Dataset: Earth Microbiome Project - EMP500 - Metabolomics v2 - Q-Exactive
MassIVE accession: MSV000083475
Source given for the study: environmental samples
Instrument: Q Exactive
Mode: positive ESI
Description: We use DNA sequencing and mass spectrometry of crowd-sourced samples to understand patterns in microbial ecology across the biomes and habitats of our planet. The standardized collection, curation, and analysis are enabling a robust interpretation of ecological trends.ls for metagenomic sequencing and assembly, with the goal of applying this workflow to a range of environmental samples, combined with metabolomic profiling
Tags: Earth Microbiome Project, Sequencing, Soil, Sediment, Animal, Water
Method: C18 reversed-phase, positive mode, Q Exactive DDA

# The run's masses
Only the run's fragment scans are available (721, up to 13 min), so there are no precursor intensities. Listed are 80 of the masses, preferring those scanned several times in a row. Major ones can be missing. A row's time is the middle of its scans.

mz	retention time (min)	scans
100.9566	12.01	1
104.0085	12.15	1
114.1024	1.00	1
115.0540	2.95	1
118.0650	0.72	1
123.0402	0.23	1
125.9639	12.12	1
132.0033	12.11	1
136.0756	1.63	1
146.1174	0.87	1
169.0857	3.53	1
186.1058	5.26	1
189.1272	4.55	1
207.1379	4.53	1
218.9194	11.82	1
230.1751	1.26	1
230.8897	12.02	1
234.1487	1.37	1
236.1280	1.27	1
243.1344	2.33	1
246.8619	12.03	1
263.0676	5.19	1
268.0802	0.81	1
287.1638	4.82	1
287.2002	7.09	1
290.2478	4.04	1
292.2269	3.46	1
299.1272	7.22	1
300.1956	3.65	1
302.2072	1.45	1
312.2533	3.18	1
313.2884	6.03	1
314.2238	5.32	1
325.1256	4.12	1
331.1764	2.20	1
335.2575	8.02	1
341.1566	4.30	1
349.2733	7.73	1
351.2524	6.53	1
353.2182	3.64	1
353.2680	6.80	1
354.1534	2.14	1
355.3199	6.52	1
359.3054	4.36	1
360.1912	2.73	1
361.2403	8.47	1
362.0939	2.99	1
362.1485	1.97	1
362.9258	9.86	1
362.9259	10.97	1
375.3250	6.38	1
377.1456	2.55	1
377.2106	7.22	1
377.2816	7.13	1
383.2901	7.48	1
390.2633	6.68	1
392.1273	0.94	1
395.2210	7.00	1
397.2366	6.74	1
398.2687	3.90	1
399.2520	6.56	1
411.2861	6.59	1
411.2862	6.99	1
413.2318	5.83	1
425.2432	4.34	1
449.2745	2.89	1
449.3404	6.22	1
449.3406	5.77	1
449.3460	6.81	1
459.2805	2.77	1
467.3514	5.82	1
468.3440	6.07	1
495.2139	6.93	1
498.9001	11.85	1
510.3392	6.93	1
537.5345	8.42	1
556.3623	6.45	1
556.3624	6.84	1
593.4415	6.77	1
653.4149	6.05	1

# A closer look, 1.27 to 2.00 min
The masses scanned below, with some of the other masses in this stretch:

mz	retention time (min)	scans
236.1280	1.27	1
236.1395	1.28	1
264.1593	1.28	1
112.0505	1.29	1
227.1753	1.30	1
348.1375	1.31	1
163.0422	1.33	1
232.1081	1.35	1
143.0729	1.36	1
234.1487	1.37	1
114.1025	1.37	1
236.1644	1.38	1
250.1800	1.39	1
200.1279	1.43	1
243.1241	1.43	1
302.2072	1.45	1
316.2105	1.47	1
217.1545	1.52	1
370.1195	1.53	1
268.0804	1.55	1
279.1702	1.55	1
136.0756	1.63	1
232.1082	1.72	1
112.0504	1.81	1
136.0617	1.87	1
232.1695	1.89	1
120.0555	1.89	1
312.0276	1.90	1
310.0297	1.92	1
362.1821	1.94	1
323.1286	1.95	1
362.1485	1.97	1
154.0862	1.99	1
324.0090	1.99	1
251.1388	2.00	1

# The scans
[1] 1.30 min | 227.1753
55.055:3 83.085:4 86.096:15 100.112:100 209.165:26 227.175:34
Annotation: Ion formula C12H23N2O2+; adduct and structure open.
Peak assignments:
- 86.096 C5H12N+ (C7H11NO2 lost)
- 100.112 C6H14N+ (C6H9NO2 lost)
- 209.165 C12H21N2O+ (H2O lost)
- 227.175 precursor

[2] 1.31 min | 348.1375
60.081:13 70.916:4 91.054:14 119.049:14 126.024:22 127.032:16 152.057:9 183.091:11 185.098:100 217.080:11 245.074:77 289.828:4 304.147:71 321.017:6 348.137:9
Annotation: Ion C17H22N3O3S+; neutral C17H21N3O3S, RDBE 9; structure open.
Peak assignments:
- 60.081 C3H10N+
- 91.054 C7H7+
- 119.049 C8H7O+
- 126.024 C5H6N2S+•
- 127.032 C5H7N2S+
- 183.091 C12H11N2+ (C5H11NO3S lost)
- 217.080 C12H13N2S+ (C5H9NO3 lost)
- 245.074 C13H13N2OS+ (C4H9NO2 lost)
- 304.147 C16H22N3OS+ (CO2 lost)
- 348.137 precursor

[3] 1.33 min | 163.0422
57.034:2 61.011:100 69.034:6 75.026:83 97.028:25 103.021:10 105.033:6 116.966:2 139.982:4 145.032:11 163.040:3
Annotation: Ion formula C6H11O3S+; adduct and structure open.
Peak assignments:
- 61.011 C2H5S+ (C4H6O3 lost)
- 69.034 C4H5O+ (C2H6O2S lost)
- 75.026 C3H7S+ (C3H4O3 lost)
- 97.028 C5H5O2+
- 103.021 C4H7OS+ (C2H4O2 lost)
- 145.032 C6H9O2S+ (H2O lost)

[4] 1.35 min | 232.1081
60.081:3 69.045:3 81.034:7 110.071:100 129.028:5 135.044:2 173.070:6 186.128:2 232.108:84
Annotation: C12H14N3O2+; most likely C12H13N3O2 as [M+H]+. No structure assigned. Class: Benzodioxoles.
Peak assignments:
- 81.034 C5H5O+ (C7H9N3O lost)
- 110.071 C5H8N3+ (C7H6O2 lost)
- 173.070 C10H9N2O+ (C2H5NO lost)
- 232.108 precursor
Chance of each structure for C12H13N3O2 [M+H]+:
- Preclathridine A, Cn1cc(Cc2ccc3c(c2)OCO3)nc1N, p=0.21
- 4-(1,3-benzodioxol-5-ylmethyl)-5-methyl-1H-imidazol-2-amine, Cc1[nH]c(N)nc1Cc1ccc2c(c1)OCO2, p=0.21
- not listed, p=0.58

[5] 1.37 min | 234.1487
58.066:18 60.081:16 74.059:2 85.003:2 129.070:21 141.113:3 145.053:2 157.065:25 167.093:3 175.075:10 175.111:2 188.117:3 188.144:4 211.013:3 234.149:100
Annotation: Ion formula C14H20NO2+; adduct and structure open.
Peak assignments:
- 58.066 C3H8N+ (C11H12O2 lost)
- 60.081 C3H10N+ (C11H10O2 lost)
- 129.070 C10H9+ (C4H11NO2 lost)
- 157.065 C11H9O+
- 175.075 C11H11O2+ (C3H9N lost)
- 175.111 C12H15O+ (C2H5NO lost)
- 188.144 C13H18N+ (CH2O2 lost)
- 234.149 precursor

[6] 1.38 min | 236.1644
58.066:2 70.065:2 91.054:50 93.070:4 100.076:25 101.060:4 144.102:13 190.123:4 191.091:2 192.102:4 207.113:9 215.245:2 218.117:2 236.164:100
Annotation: Ion formula C14H22NO2+; adduct and structure open.
Peak assignments:
- 58.066 C3H8N+ (C11H14O2 lost)
- 91.054 C7H7+ (C7H15NO2 lost)
- 93.070 C7H9+ (C7H13NO2 lost)
- 100.076 C5H10NO+ (C9H12O lost)
- 101.060 C5H9O2+ (C9H13N lost)
- 144.102 C7H14NO2+ (C7H8 lost)
- 190.123 C12H16NO+ (C2H6O lost)
- 192.102 C11H14NO2+ (C3H8 lost)
- 236.164 precursor

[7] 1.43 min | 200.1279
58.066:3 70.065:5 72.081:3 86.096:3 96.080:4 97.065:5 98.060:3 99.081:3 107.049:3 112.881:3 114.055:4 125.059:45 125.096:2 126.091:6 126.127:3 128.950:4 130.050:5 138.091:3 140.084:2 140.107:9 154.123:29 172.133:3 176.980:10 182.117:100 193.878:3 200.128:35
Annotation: Ion formula C10H18NO3+; adduct and structure open.
Peak assignments:
- 70.065 C4H8N+ (C6H10O3 lost)
- 97.065 C6H9O+ (C4H9NO2 lost)
- 125.059 C7H9O2+ (C3H9NO lost)
- 126.091 C7H12NO+ (C3H6O2 lost)
- 130.050 C5H8NO3+ (C5H10 lost)
- 140.107 C8H14NO+ (C2H4O2 lost)
- 154.123 C9H16NO+ (CH2O2 lost)
- 182.117 C10H16NO2+ (H2O lost)
- 200.128 precursor

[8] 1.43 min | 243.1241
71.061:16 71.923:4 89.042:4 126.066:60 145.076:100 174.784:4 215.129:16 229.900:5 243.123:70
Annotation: Ion formula C13H15N4O+; adduct and structure open.
Peak assignments:
- 71.061 C3H7N2+ (C10H8N2O lost)
- 126.066 C5H8N3O+ (C8H7N lost)
- 145.076 C9H9N2+ (C4H6N2O lost)
- 215.129 C12H15N4+ (CO lost)
- 243.123 precursor

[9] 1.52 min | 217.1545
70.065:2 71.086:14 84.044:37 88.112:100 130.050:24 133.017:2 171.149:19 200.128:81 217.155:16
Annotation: C10H21N2O3+; most likely C10H20N2O3 as [M+H]+. No structure assigned. Class: Carboxylic acids and derivatives.
Peak assignments:
- 71.086 C5H11+ (C5H10N2O3 lost)
- 84.044 C4H6NO+ (C6H15NO2 lost)
- 88.112 C5H14N+ (C5H7NO3 lost)
- 130.050 C5H8NO3+ (C5H13N lost)
- 171.149 C9H19N2O+ (CH2O2 lost)
- 200.128 C10H18NO3+ (NH3 lost)
- 217.155 precursor
Chance of each structure for C10H20N2O3 [M+H]+:
- 2-amino-5-oxo-5-(pentylamino)pentanoic acid, CCCCCNC(=O)CCC(N)C(=O)O, p=0.17
- CC(C)CCNC(=O)CCC(N)C(=O)O (in silico), p=0.08
- 2-amino-5-(2-methylbutylamino)-5-oxopentanoic acid, CCC(C)CNC(=O)CCC(N)C(=O)O (in silico), p=0.05
- not listed, p=0.70

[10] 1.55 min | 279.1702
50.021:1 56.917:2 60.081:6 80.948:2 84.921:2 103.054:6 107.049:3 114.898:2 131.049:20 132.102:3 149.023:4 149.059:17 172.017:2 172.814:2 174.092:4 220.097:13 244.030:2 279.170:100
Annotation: C15H23N2O3+; most likely C15H23N2O3 as [M]+. No structure assigned.
Peak assignments:
- 60.081 C3H10N+
- 103.054 C8H7+ (C7H16N2O3 lost)
- 107.049 C7H7O+ (C8H16N2O2 lost)
- 131.049 C9H7O+ (C6H16N2O2 lost)
- 132.102 C6H14NO2+ (C9H9NO lost)
- 149.023 C8H5O3+ (C7H18N2 lost)
- 149.059 C9H9O2+ (C6H14N2O lost)
- 220.097 C12H14NO3+ (C3H9N lost)
- 279.170 precursor
Chance of each structure for C15H23N2O3 [M]+:
- C[N+](C)(C)CCC(=O)NC(Cc1ccccc1)C(=O)O (in silico), p=0.21
- not listed, p=0.79

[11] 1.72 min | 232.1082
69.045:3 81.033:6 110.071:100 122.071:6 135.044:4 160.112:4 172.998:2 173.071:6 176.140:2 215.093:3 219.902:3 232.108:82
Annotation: C12H14N3O2+; most likely C12H13N3O2 as [M+H]+. No structure assigned. Class: Benzodioxoles.
Peak assignments:
- 81.033 C5H5O+ (C7H9N3O lost)
- 110.071 C5H8N3+ (C7H6O2 lost)
- 122.071 C6H8N3+ (C6H6O2 lost)
- 160.112 C11H14N+ (CN2O2 lost)
- 173.071 C10H9N2O+ (C2H5NO lost)
- 232.108 precursor
Chance of each structure for C12H13N3O2 [M+H]+:
- Preclathridine A, Cn1cc(Cc2ccc3c(c2)OCO3)nc1N, p=0.21
- 4-(1,3-benzodioxol-5-ylmethyl)-5-methyl-1H-imidazol-2-amine, Cc1[nH]c(N)nc1Cc1ccc2c(c1)OCO2, p=0.21
- not listed, p=0.58

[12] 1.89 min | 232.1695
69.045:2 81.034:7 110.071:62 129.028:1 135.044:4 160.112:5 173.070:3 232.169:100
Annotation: Fragments with one fitting formula: 160.112 C11H14N+, 81.034 C5H5O+.

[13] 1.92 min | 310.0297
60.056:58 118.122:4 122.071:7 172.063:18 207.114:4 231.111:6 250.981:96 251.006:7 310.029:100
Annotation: C11H13BrN5O+; most likely C11H12BrN5O as [M+H]+. No structure assigned.
Peak assignments:
- 122.071 C6H8N3+ (C5H5BrN2O lost)
- 172.063 C10H8N2O+•
- 250.981 C10H8BrN2O+ (CH5N3 lost)
- 310.029 precursor
Chance of each structure for C11H12BrN5O [M+H]+:
- Monobromoisophakellin, NC1=NC23CCCN2C(=O)c2[nH]cc(Br)c2C3N1, p=0.26
- monobromophakellin, NC1=NC23CCCN2C(=O)c2cc(Br)cn2C3N1, p=0.04
- not listed, p=0.70

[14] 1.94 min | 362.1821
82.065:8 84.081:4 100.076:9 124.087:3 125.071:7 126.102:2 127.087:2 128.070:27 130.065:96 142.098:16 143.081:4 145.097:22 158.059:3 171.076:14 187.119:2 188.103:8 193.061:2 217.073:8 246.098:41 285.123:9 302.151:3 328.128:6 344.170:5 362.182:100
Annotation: C17H24N5O4+; most likely C17H23N5O4 as [M+H]+. No structure assigned. Class: Carboxylic acids and derivatives.
Peak assignments:
- 82.065 C5H8N+
- 100.076 C5H10NO+
- 125.071 C6H9N2O+
- 128.070 C6H10NO2+
- 130.065 C9H8N+
- 142.098 C6H12N3O+
- 145.097 C6H13N2O2+
- 171.076 C7H11N2O3+ (C10H13N3O lost)
- 188.103 C7H14N3O3+ (C10H10N2O lost)
- 217.073 C10H9N4O2+ (C7H15NO2 lost)
- 246.098 C11H12N5O2+ (C6H12O2 lost)
- 285.123 C16H17N2O3+ (CH7N3O lost)
- 344.170 C17H22N5O3+ (H2O lost)
- 362.182 precursor

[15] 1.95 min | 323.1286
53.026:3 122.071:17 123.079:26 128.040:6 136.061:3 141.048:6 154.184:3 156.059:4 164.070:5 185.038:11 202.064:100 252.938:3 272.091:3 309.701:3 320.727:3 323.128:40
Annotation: Ranked ion formulas (unconfirmed): C13H19N6O2S+ 0.12. Fragments with one fitting formula: 122.071 C6H8N3+.

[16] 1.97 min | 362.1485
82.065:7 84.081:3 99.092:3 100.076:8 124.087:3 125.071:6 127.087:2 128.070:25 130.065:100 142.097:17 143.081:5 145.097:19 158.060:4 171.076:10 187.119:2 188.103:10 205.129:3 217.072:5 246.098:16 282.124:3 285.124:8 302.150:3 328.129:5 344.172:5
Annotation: Ranked ion formulas (unconfirmed): C13H24N5O5S+ 0.10. Fragments with one fitting formula: 171.076 C7H11N2O3+, 145.097 C6H13N2O2+, 143.081 C6H11N2O2+, 142.097 C6H12N3O+, 130.065 C9H8N+, 128.070 C6H10NO2+, 125.071 C6H9N2O+, 100.076 C5H10NO+, 82.065 C5H8N+. Possible markers: 130.065 (indole methylene).

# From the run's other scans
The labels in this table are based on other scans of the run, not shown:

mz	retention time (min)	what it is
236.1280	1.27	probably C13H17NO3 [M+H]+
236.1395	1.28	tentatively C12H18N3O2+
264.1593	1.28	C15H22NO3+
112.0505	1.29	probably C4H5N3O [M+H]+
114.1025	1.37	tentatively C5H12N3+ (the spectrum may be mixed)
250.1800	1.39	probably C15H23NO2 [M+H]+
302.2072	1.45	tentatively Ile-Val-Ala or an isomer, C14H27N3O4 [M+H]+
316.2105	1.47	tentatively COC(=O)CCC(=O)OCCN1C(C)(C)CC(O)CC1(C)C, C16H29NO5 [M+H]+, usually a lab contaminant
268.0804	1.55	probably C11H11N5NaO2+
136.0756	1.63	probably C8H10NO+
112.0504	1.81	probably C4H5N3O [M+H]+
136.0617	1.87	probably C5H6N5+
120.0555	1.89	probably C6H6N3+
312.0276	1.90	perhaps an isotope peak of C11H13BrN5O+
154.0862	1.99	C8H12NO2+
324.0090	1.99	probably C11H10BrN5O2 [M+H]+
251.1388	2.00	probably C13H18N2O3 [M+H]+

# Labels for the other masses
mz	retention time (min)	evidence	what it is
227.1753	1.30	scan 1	C12H23N2O2+
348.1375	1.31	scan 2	C17H22N3O3S+
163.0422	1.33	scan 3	C6H11O3S+
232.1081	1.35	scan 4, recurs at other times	probably C12H13N3O2 [M+H]+ (perhaps background, or a peak's tail)
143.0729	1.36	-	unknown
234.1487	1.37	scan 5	C14H20NO2+
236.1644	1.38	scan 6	C14H22NO2+
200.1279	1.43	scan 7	C10H18NO3+
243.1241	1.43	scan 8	C13H15N4O+
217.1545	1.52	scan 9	probably C10H20N2O3 [M+H]+
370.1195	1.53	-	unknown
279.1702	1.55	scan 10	probably C15H23N2O3 [M]+
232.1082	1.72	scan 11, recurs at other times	probably C12H13N3O2 [M+H]+ (perhaps background, or a peak's tail)
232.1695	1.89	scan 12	unknown
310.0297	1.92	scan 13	probably C11H12BrN5O [M+H]+
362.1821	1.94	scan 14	probably C17H23N5O4 [M+H]+
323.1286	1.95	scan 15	unknown
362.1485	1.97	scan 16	unknown